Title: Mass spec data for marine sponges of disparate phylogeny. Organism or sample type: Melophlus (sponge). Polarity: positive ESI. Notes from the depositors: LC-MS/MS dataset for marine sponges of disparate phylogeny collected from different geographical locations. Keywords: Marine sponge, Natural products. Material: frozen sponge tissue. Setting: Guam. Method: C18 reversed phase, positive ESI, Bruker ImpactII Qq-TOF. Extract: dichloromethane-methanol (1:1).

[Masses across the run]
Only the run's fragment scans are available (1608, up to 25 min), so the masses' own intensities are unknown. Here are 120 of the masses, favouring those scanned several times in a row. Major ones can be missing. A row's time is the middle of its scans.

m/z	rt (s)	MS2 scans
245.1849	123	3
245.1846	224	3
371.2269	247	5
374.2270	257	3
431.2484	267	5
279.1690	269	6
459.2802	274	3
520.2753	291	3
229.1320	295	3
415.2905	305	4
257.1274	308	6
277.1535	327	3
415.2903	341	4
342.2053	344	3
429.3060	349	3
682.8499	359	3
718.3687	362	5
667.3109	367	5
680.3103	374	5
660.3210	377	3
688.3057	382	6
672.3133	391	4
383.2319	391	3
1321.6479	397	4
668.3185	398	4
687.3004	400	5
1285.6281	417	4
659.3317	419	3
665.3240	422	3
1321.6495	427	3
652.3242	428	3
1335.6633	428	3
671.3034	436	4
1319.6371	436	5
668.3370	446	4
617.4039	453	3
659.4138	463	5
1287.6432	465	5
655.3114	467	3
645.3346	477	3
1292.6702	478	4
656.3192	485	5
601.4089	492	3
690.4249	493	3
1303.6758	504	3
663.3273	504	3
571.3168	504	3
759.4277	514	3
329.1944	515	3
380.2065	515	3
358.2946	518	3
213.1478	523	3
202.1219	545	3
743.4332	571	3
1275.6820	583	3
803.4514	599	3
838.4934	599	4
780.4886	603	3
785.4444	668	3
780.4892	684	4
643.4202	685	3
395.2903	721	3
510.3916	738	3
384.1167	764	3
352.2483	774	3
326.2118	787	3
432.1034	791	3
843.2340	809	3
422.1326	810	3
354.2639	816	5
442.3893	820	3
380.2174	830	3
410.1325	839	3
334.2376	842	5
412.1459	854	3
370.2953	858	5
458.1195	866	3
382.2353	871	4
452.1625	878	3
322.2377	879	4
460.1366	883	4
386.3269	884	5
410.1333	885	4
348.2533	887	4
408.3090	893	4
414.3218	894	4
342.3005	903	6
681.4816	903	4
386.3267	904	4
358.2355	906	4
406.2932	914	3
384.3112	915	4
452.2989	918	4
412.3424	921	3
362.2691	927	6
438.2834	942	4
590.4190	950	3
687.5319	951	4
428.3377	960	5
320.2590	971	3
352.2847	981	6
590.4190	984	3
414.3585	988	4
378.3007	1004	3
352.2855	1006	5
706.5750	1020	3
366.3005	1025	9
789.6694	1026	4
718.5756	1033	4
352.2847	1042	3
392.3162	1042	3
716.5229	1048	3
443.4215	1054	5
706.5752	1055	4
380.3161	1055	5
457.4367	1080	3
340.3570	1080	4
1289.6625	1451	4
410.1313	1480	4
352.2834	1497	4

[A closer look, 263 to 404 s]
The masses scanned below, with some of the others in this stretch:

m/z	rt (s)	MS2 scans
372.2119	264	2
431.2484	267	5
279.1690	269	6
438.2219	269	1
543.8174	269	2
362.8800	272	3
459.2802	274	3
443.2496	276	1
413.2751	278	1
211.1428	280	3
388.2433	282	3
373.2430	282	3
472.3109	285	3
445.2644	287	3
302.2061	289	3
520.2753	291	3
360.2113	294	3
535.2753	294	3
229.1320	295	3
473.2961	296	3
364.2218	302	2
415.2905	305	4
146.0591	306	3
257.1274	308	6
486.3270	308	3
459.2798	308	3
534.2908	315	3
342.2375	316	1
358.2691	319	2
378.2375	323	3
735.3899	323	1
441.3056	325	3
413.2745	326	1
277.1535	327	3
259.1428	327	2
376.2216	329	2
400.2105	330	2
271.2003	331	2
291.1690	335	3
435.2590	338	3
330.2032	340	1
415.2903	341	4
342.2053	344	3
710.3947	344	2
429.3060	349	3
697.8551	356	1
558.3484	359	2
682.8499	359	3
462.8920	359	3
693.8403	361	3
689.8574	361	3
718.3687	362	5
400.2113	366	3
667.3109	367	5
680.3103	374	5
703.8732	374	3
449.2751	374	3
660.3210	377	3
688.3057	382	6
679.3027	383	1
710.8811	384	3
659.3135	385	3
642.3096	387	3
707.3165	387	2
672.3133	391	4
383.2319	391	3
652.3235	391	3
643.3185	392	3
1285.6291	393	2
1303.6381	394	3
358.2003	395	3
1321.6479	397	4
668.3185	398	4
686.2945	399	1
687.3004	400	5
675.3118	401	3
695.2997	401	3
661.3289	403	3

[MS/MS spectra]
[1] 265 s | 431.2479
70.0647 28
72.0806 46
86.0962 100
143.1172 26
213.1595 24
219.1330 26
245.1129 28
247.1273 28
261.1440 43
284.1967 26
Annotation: Ion formula probably C19H35N4O7+. Confidence 0.60.
Assigned peaks: 70.0647 = C4H8N+; 72.0806 = C4H10N+; 86.0962 = C5H12N+; 143.1172 = C7H15N2O+; 213.1595 = C11H21N2O2+; 219.1330 = C9H19N2O4+; 245.1129 = C10H17N2O5+; 247.1273 = C10H19N2O5+; 261.1440 = C11H21N2O5+; 284.1967 = C14H26N3O3+

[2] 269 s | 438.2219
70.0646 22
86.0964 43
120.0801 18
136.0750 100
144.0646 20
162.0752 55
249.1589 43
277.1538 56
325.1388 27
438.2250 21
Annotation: Ion C21H32N3O7+, likely [M+H]+ of C21H31N3O7; structure open. Confidence 0.87.
Assigned peaks: 70.0646 = C4H8N+; 86.0964 = C5H12N+; 120.0801 = C8H10N+; 136.0750 = C8H10NO+; 144.0646 = C6H10NO3+; 162.0752 = C6H12NO4+; 249.1589 = C14H21N2O2+; 277.1538 = C15H21N2O3+; 325.1388 = C15H21N2O6+; 438.2250 = C21H32N3O7+ (precursor)

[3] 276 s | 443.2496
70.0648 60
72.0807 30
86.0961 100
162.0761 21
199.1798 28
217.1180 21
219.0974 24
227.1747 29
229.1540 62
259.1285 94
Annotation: Low-mass fragments fit 86.0961 C5H12N+, 72.0807 C4H10N+, 70.0648 C4H8N+. Possible markers: 86.0961 (leucine or isoleucine immonium), 70.0648 (proline immonium). No formula scored well. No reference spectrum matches.

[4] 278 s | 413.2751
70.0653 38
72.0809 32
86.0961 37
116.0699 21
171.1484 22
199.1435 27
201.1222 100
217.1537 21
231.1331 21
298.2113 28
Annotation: Ion C20H37N4O5+, likely [M+H]+ of C20H36N4O5; structure open. Confidence 0.89.
Assigned peaks: 70.0653 = C4H8N+; 72.0809 = C4H10N+; 86.0961 = C5H12N+; 116.0699 = C5H10NO2+; 171.1484 = C9H19N2O+; 199.1435 = C10H19N2O2+; 201.1222 = C9H17N2O3+; 217.1537 = C10H21N2O3+; 231.1331 = C10H19N2O4+; 298.2113 = C15H28N3O3+

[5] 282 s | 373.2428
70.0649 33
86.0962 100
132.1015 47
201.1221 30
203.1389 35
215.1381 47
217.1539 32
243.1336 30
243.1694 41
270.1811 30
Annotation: Ion formula probably C17H33N4O5+. Confidence 0.84.
Chance of each structure for C17H32N4O5 [M+H]+: CCC(C)C(NC(=O)C(C)NC(=O)C(N)C(C)C)C(=O)NC(C)C(=O)O 0.09; CCC(C)C(NC(=O)CN)C(=O)NC(CC(C)C)C(=O)NC(C)C(=O)O 0.05; CCC(C)C(NC(=O)C(C)NC(=O)C(NC(=O)CN)C(C)CC)C(=O)O (in silico) 0.03; none of these 0.83
Assigned peaks: 70.0649 = C4H8N+; 86.0962 = C5H12N+; 132.1015 = C6H14NO2+; 201.1221 = C9H17N2O3+; 203.1389 = C9H19N2O3+; 215.1381 = C10H19N2O3+; 217.1539 = C10H21N2O3+; 243.1336 = C11H19N2O4+; 243.1694 = C12H23N2O3+; 270.1811 = C13H24N3O3+

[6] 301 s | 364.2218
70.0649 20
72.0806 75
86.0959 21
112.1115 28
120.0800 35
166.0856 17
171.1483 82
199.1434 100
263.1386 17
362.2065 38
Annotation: Low-mass fragments fit 120.0800 C8H10N+, 112.1115 C7H14N+, 86.0959 C5H12N+, 72.0806 C4H10N+, 70.0649 C4H8N+. Possible markers: 120.0800 (phenylalanine immonium), 86.0959 (leucine or isoleucine immonium), 70.0649 (proline immonium). Candidate ion formulas, none certain: C19H30N3O4+, score 0.33. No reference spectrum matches.

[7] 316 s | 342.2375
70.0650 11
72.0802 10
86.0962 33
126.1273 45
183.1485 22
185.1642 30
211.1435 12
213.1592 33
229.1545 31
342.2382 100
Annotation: Ion C17H32N3O4+, likely [M+H]+ of C17H31N3O4; structure open. A better scan would help confirm this. Confidence 0.81.
Assigned peaks: 70.0650 = C4H8N+; 72.0802 = C4H10N+; 86.0962 = C5H12N+; 126.1273 = C8H16N+; 183.1485 = C10H19N2O+; 185.1642 = C10H21N2O+; 211.1435 = C11H19N2O2+; 213.1592 = C11H21N2O2+; 229.1545 = C11H21N2O3+; 342.2382 = C17H32N3O4+ (precursor)

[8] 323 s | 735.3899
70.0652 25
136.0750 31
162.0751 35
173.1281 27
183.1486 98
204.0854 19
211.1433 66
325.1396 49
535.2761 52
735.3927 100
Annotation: Low-mass fragments fit 70.0652 C4H8N+. Possible markers: 70.0652 (proline immonium). No formula scored well. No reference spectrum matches.

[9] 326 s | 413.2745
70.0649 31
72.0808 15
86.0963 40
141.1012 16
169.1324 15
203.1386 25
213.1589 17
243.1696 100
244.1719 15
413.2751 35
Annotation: Ion C20H37N4O5+, likely [M+H]+ of C20H36N4O5; structure open. Confidence 0.78.
Chance of each structure for C20H36N4O5 [M+H]+: CCC(C)CC(NC(=O)C1CCCN1C(=O)C(NC(=O)C(C)N)C(C)C)C(=O)O 0.09; CC(C)CC(N)C(=O)N1CCCC1C(=O)NC(C)C(=O)NC(CC(C)C)C(=O)O 0.03; none of these 0.88
Assigned peaks: 70.0649 = C4H8N+; 72.0808 = C4H10N+; 86.0963 = C5H12N+; 141.1012 = C7H13N2O+; 169.1324 = C9H17N2O+; 203.1386 = C9H19N2O3+; 213.1589 = C11H21N2O2+; 243.1696 = C12H23N2O3+; 413.2751 = C20H37N4O5+ (precursor)

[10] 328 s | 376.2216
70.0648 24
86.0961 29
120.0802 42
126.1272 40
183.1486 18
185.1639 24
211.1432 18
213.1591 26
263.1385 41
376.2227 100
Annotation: Ion formula probably C20H30N3O4+. Confidence 0.60.
Chance of each structure for C20H29N3O4 [M+H]+: Leu-Pro-Phe, CC(C)CC(N)C(=O)N1CCCC1C(=O)NC(Cc1ccccc1)C(=O)O 0.18; Ile-Pro-Phe, CCC(C)C(N)C(=O)N1CCCC1C(=O)NC(Cc1ccccc1)C(=O)O 0.09; Phe-Pro-Ile, CCC(C)C(NC(=O)C1CCCN1C(=O)C(N)Cc1ccccc1)C(=O)O 0.09; none of these 0.64
Assigned peaks: 70.0648 = C4H8N+; 86.0961 = C5H12N+; 120.0802 = C8H10N+; 126.1272 = C8H16N+; 183.1486 = C10H19N2O+; 185.1639 = C10H21N2O+; 211.1432 = C11H19N2O2+; 213.1591 = C11H21N2O2+; 263.1385 = C14H19N2O3+; 376.2227 = C20H30N3O4+ (precursor)

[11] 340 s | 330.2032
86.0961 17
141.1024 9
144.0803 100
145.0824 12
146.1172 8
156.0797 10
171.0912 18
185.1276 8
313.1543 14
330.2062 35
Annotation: Low-mass fragments fit 156.0797 C11H10N+, 141.1024 C7H13N2O+, 86.0961 C5H12N+. Possible markers: 86.0961 (leucine or isoleucine immonium). Candidate ion formulas, none certain: C15H28N3O5+, score 0.37. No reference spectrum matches.

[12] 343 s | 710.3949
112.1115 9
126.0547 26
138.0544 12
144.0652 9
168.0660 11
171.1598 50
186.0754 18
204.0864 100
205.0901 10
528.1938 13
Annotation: Low-mass fragments fit 144.0652 C6H10NO3+, 112.1115 C7H14N+. No formula scored well. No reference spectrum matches.

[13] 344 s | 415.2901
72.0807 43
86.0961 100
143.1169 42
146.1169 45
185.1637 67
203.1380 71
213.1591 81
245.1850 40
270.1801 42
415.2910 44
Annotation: Ion C20H39N4O5+, likely [M+H]+ of C20H38N4O5; structure open. Confidence 0.98.
Assigned peaks: 72.0807 = C4H10N+; 86.0961 = C5H12N+; 143.1169 = C7H15N2O+; 146.1169 = C7H16NO2+; 185.1637 = C10H21N2O+; 203.1380 = C9H19N2O3+; 213.1591 = C11H21N2O2+; 245.1850 = C12H25N2O3+; 270.1801 = C13H24N3O3+; 415.2910 = C20H39N4O5+ (precursor)

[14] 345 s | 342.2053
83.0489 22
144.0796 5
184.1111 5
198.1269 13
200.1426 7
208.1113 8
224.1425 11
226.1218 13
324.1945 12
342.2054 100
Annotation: Ion formula probably C21H28NO3+. Confidence 0.63.
Assigned peaks: 83.0489 = C5H7O+; 144.0796 = C10H10N+; 184.1111 = C13H14N+; 198.1269 = C14H16N+; 200.1426 = C14H18N+; 208.1113 = C15H14N+; 224.1425 = C16H18N+; 226.1218 = C15H16NO+; 324.1945 = C21H26NO2+ (loss of H2O); 342.2054 = C21H28NO3+ (precursor)

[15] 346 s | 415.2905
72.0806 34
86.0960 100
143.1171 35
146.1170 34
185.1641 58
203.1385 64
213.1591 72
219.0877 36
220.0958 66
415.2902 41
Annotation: Ion C20H39N4O5+, likely [M+H]+ of C20H38N4O5; structure open. Confidence 0.98.
Assigned peaks: 72.0806 = C4H10N+; 86.0960 = C5H12N+; 143.1171 = C7H15N2O+; 146.1170 = C7H16NO2+; 185.1641 = C10H21N2O+; 203.1385 = C9H19N2O3+; 213.1591 = C11H21N2O2+; 219.0877 = C10H11N4O2+; 220.0958 = C12H14NO3+; 415.2902 = C20H39N4O5+ (precursor)

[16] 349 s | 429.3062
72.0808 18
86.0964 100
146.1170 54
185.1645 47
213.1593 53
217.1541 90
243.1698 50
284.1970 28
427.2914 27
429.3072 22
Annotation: Ion C21H41N4O5+, likely [M+H]+ of C21H40N4O5; structure open. Confidence 0.91. Likely class: Polypeptides.
Assigned peaks: 72.0808 = C4H10N+; 86.0964 = C5H12N+; 146.1170 = C7H16NO2+; 185.1645 = C10H21N2O+; 213.1593 = C11H21N2O2+; 217.1541 = C10H21N2O3+; 243.1698 = C12H23N2O3+; 284.1970 = C14H26N3O3+; 429.3072 = C21H41N4O5+ (precursor)

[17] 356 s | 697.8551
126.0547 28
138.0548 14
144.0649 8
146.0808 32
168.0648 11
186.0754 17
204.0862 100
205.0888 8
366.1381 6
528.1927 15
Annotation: Low-mass fragments fit 146.0808 C6H12NO3+, 144.0649 C6H10NO3+. No formula scored well. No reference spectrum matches.

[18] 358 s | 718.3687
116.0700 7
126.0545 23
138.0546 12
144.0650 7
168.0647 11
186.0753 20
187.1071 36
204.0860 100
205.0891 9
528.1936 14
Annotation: Low-mass fragments fit 144.0650 C6H10NO3+, 116.0700 C5H10NO2+. No formula scored well. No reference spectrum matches.

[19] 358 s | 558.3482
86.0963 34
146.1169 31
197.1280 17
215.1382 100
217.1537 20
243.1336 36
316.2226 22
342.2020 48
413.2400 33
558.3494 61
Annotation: Ion C26H48N5O8+, likely [M+H]+ of C26H47N5O8; structure open. Confidence 0.99. Likely class: Polypeptides.
Assigned peaks: 86.0963 = C5H12N+; 146.1169 = C7H16NO2+; 197.1280 = C10H17N2O2+; 215.1382 = C10H19N2O3+; 217.1537 = C10H21N2O3+; 243.1336 = C11H19N2O4+; 316.2226 = C15H30N3O4+; 342.2020 = C16H28N3O5+; 558.3494 = C26H48N5O8+ (precursor)

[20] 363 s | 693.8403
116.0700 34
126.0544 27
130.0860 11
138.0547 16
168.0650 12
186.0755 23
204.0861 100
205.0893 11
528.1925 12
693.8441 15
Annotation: Low-mass fragments fit 116.0700 C5H10NO2+. No formula scored well. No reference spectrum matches.

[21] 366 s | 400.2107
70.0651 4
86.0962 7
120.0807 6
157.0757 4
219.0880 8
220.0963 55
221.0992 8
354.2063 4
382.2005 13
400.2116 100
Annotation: Losses from the precursor: H2O to 382.2005. Low-mass fragments fit 120.0807 C8H10N+, 86.0962 C5H12N+, 70.0651 C4H8N+. No formula scored well. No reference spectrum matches.

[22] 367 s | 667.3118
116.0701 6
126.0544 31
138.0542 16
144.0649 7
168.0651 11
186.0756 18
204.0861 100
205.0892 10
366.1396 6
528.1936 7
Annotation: Ion formula probably C33H43N6O9+. This spectrum alone may not be enough to confirm it. Confidence 0.58.
Chance of each structure for C33H42N6O9 [M+H]+: NC(=O)CCC(N)C(=O)N1CCCC1C(=O)NC(Cc1ccc(O)cc1)C(=O)N1CCCC1C(=O)NC(Cc1ccc(O)cc1)C(=O)O (in silico) 0.12; none of these 0.88
Assigned peaks: 116.0701 = C5H10NO2+; 126.0544 = C6H8NO2+; 138.0542 = C7H8NO2+; 144.0649 = C6H10NO3+; 168.0651 = C8H10NO3+; 366.1396 = C15H20N5O6+; 528.1936 = C26H30N3O9+

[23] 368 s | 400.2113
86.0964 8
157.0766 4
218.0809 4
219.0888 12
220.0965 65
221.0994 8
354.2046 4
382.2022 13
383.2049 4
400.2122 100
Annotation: Formula C23H29NO5 ([M+H]+), rings plus double bonds: 10. No structure assigned.
Assigned peaks: 86.0964 = C5H12N+; 218.0809 = C12H12NO3+; 219.0888 = C12H13NO3+•; 220.0965 = C12H14NO3+; 354.2046 = C22H28NO3+ (loss of CH2O2); 382.2022 = C23H28NO4+ (loss of H2O); 400.2122 = C23H30NO5+ (precursor)

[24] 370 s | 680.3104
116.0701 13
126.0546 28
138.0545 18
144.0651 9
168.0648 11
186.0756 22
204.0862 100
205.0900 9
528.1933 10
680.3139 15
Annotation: Composition C30H50NO16+; not identified further. Confidence 0.95. Likely class: Organooxygen compounds.
Assigned peaks: 116.0701 = C5H10NO2+; 126.0546 = C6H8NO2+; 138.0545 = C7H8NO2+; 144.0651 = C6H10NO3+; 168.0648 = C8H10NO3+; 186.0756 = C8H12NO4+; 204.0862 = C8H14NO5+; 528.1933 = C20H34NO15+; 680.3139 = C30H50NO16+ (precursor)

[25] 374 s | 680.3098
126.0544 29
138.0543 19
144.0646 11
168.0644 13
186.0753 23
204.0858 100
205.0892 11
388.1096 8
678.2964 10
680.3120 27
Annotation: Composition C30H50NO16+; not identified further. Confidence 0.95. Likely class: Organooxygen compounds.
Assigned peaks: 126.0544 = C6H8NO2+; 138.0543 = C7H8NO2+; 144.0646 = C6H10NO3+; 168.0644 = C8H10NO3+; 186.0753 = C8H12NO4+; 204.0858 = C8H14NO5+; 388.1096 = C12H22NO13+; 680.3120 = C30H50NO16+ (precursor)

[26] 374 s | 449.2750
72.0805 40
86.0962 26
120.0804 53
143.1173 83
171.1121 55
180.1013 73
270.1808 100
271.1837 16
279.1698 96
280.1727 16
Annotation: Ion C23H37N4O5+, likely [M+H]+ of C23H36N4O5; structure open. Confidence 1.00. Likely class: Polypeptides.
Assigned peaks: 72.0805 = C4H10N+; 86.0962 = C5H12N+; 120.0804 = C8H10N+; 143.1173 = C7H15N2O+; 171.1121 = C8H15N2O2+; 180.1013 = C10H14NO2+; 270.1808 = C13H24N3O3+; 279.1698 = C15H23N2O3+

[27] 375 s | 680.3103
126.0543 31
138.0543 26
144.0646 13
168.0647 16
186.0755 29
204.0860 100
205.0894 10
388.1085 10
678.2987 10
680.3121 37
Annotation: Composition C30H50NO16+; not identified further. Confidence 0.95. Likely class: Organooxygen compounds.
Assigned peaks: 126.0543 = C6H8NO2+; 138.0543 = C7H8NO2+; 144.0646 = C6H10NO3+; 168.0647 = C8H10NO3+; 186.0755 = C8H12NO4+; 204.0860 = C8H14NO5+; 388.1085 = C12H22NO13+; 680.3121 = C30H50NO16+ (precursor)

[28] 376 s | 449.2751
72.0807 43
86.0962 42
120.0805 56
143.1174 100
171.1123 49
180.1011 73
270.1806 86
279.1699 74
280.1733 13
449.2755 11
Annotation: Ion C23H37N4O5+, likely [M+H]+ of C23H36N4O5; structure open. Confidence 1.00. Likely class: Polypeptides.
Assigned peaks: 72.0807 = C4H10N+; 86.0962 = C5H12N+; 120.0805 = C8H10N+; 143.1174 = C7H15N2O+; 171.1123 = C8H15N2O2+; 180.1011 = C10H14NO2+; 270.1806 = C13H24N3O3+; 279.1699 = C15H23N2O3+; 449.2755 = C23H37N4O5+ (precursor)

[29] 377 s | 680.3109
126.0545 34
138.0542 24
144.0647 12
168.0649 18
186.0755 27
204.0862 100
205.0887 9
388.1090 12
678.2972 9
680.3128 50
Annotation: Composition C30H50NO16+; not identified further. Confidence 0.95. Likely class: Organooxygen compounds.
Assigned peaks: 126.0545 = C6H8NO2+; 138.0542 = C7H8NO2+; 144.0647 = C6H10NO3+; 168.0649 = C8H10NO3+; 186.0755 = C8H12NO4+; 204.0862 = C8H14NO5+; 388.1090 = C12H22NO13+; 680.3128 = C30H50NO16+ (precursor)

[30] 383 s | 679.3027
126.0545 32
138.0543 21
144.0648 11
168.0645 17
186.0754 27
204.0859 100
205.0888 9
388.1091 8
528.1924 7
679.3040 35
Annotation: Ion formula probably C33H47N2O13+. Confidence 0.51.
Assigned peaks: 126.0545 = C6H8NO2+; 138.0543 = C7H8NO2+; 144.0648 = C6H10NO3+; 168.0645 = C8H10NO3+; 186.0754 = C8H12NO4+; 204.0859 = C8H14NO5+; 388.1091 = C12H22NO13+; 679.3040 = C33H47N2O13+ (precursor)

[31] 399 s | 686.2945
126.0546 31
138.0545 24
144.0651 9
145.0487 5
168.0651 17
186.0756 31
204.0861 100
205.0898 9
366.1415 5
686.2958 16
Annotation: Ion formula probably C27H48N3O17+. Confidence 0.79.
Assigned peaks: 126.0546 = C6H8NO2+; 138.0545 = C7H8NO2+; 144.0651 = C6H10NO3+; 145.0487 = C6H9O4+; 168.0651 = C8H10NO3+; 186.0756 = C8H12NO4+; 204.0861 = C8H14NO5+; 686.2958 = C27H48N3O17+ (precursor)

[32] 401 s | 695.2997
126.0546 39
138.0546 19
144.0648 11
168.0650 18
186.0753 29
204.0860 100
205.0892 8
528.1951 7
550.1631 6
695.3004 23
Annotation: Ion formula probably C33H47N2O14+. Confidence 0.51.
Assigned peaks: 126.0546 = C6H8NO2+; 138.0546 = C7H8NO2+; 144.0648 = C6H10NO3+; 168.0650 = C8H10NO3+; 186.0753 = C8H12NO4+; 204.0860 = C8H14NO5+; 695.3004 = C33H47N2O14+ (precursor)

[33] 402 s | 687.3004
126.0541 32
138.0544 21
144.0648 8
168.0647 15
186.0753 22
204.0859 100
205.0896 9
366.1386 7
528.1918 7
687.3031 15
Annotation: Ion formula probably C27H48N3O17+. The selected precursor is its M+1 isotope peak. Confidence 0.74.

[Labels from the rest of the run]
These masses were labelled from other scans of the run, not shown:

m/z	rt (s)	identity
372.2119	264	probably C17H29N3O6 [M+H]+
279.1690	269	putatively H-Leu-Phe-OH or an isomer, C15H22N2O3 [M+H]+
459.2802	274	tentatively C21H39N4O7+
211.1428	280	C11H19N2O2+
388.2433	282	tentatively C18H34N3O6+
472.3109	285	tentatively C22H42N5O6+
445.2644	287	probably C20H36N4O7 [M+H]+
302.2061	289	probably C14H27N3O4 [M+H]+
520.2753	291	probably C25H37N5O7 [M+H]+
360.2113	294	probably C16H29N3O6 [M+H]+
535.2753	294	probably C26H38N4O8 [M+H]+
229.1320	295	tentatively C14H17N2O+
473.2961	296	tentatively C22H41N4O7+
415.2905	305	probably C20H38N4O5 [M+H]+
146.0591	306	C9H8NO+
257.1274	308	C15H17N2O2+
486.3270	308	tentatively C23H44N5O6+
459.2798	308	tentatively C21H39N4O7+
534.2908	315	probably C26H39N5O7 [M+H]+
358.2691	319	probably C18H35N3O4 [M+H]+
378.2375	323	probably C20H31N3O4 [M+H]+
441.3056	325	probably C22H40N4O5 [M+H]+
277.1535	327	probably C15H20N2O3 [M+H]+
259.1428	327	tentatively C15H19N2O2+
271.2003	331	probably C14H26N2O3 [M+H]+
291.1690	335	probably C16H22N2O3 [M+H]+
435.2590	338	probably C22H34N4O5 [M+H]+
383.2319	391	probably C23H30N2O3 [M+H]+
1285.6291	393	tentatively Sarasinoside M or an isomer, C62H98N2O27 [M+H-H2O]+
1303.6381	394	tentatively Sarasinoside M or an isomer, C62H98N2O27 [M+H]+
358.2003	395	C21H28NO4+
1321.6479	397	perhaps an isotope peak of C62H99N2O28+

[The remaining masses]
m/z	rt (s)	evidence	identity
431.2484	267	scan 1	tentatively C19H35N4O7+
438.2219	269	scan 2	probably C21H31N3O7 [M+H]+
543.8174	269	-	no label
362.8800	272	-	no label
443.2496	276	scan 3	no label
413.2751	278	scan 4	probably C20H36N4O5 [M+H]+
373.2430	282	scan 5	tentatively C17H33N4O5+
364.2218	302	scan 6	no label
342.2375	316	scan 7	probably C17H31N3O4 [M+H]+
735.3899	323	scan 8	no label
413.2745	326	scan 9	probably C20H36N4O5 [M+H]+
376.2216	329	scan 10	tentatively C20H30N3O4+
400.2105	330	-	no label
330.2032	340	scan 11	no label
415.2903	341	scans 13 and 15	probably C20H38N4O5 [M+H]+
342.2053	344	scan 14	tentatively C21H28NO3+
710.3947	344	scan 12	no label
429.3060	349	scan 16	probably C21H40N4O5 [M+H]+
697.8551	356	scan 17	no label
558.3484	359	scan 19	probably C26H47N5O8 [M+H]+
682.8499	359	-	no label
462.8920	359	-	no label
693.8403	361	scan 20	no label
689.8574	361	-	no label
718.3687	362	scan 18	no label
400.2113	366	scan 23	probably C23H29NO5 [M+H]+
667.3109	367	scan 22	tentatively C33H43N6O9+
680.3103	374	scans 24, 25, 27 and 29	C30H50NO16+
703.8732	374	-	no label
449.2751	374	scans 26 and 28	probably C23H36N4O5 [M+H]+
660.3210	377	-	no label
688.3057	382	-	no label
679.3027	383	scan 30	tentatively C33H47N2O13+
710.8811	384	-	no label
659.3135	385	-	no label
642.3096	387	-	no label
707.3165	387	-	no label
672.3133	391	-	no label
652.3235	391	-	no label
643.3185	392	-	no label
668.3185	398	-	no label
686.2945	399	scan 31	tentatively C27H48N3O17+
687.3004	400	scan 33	perhaps an isotope peak of C27H48N3O17+
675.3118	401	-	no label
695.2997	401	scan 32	tentatively C33H47N2O14+
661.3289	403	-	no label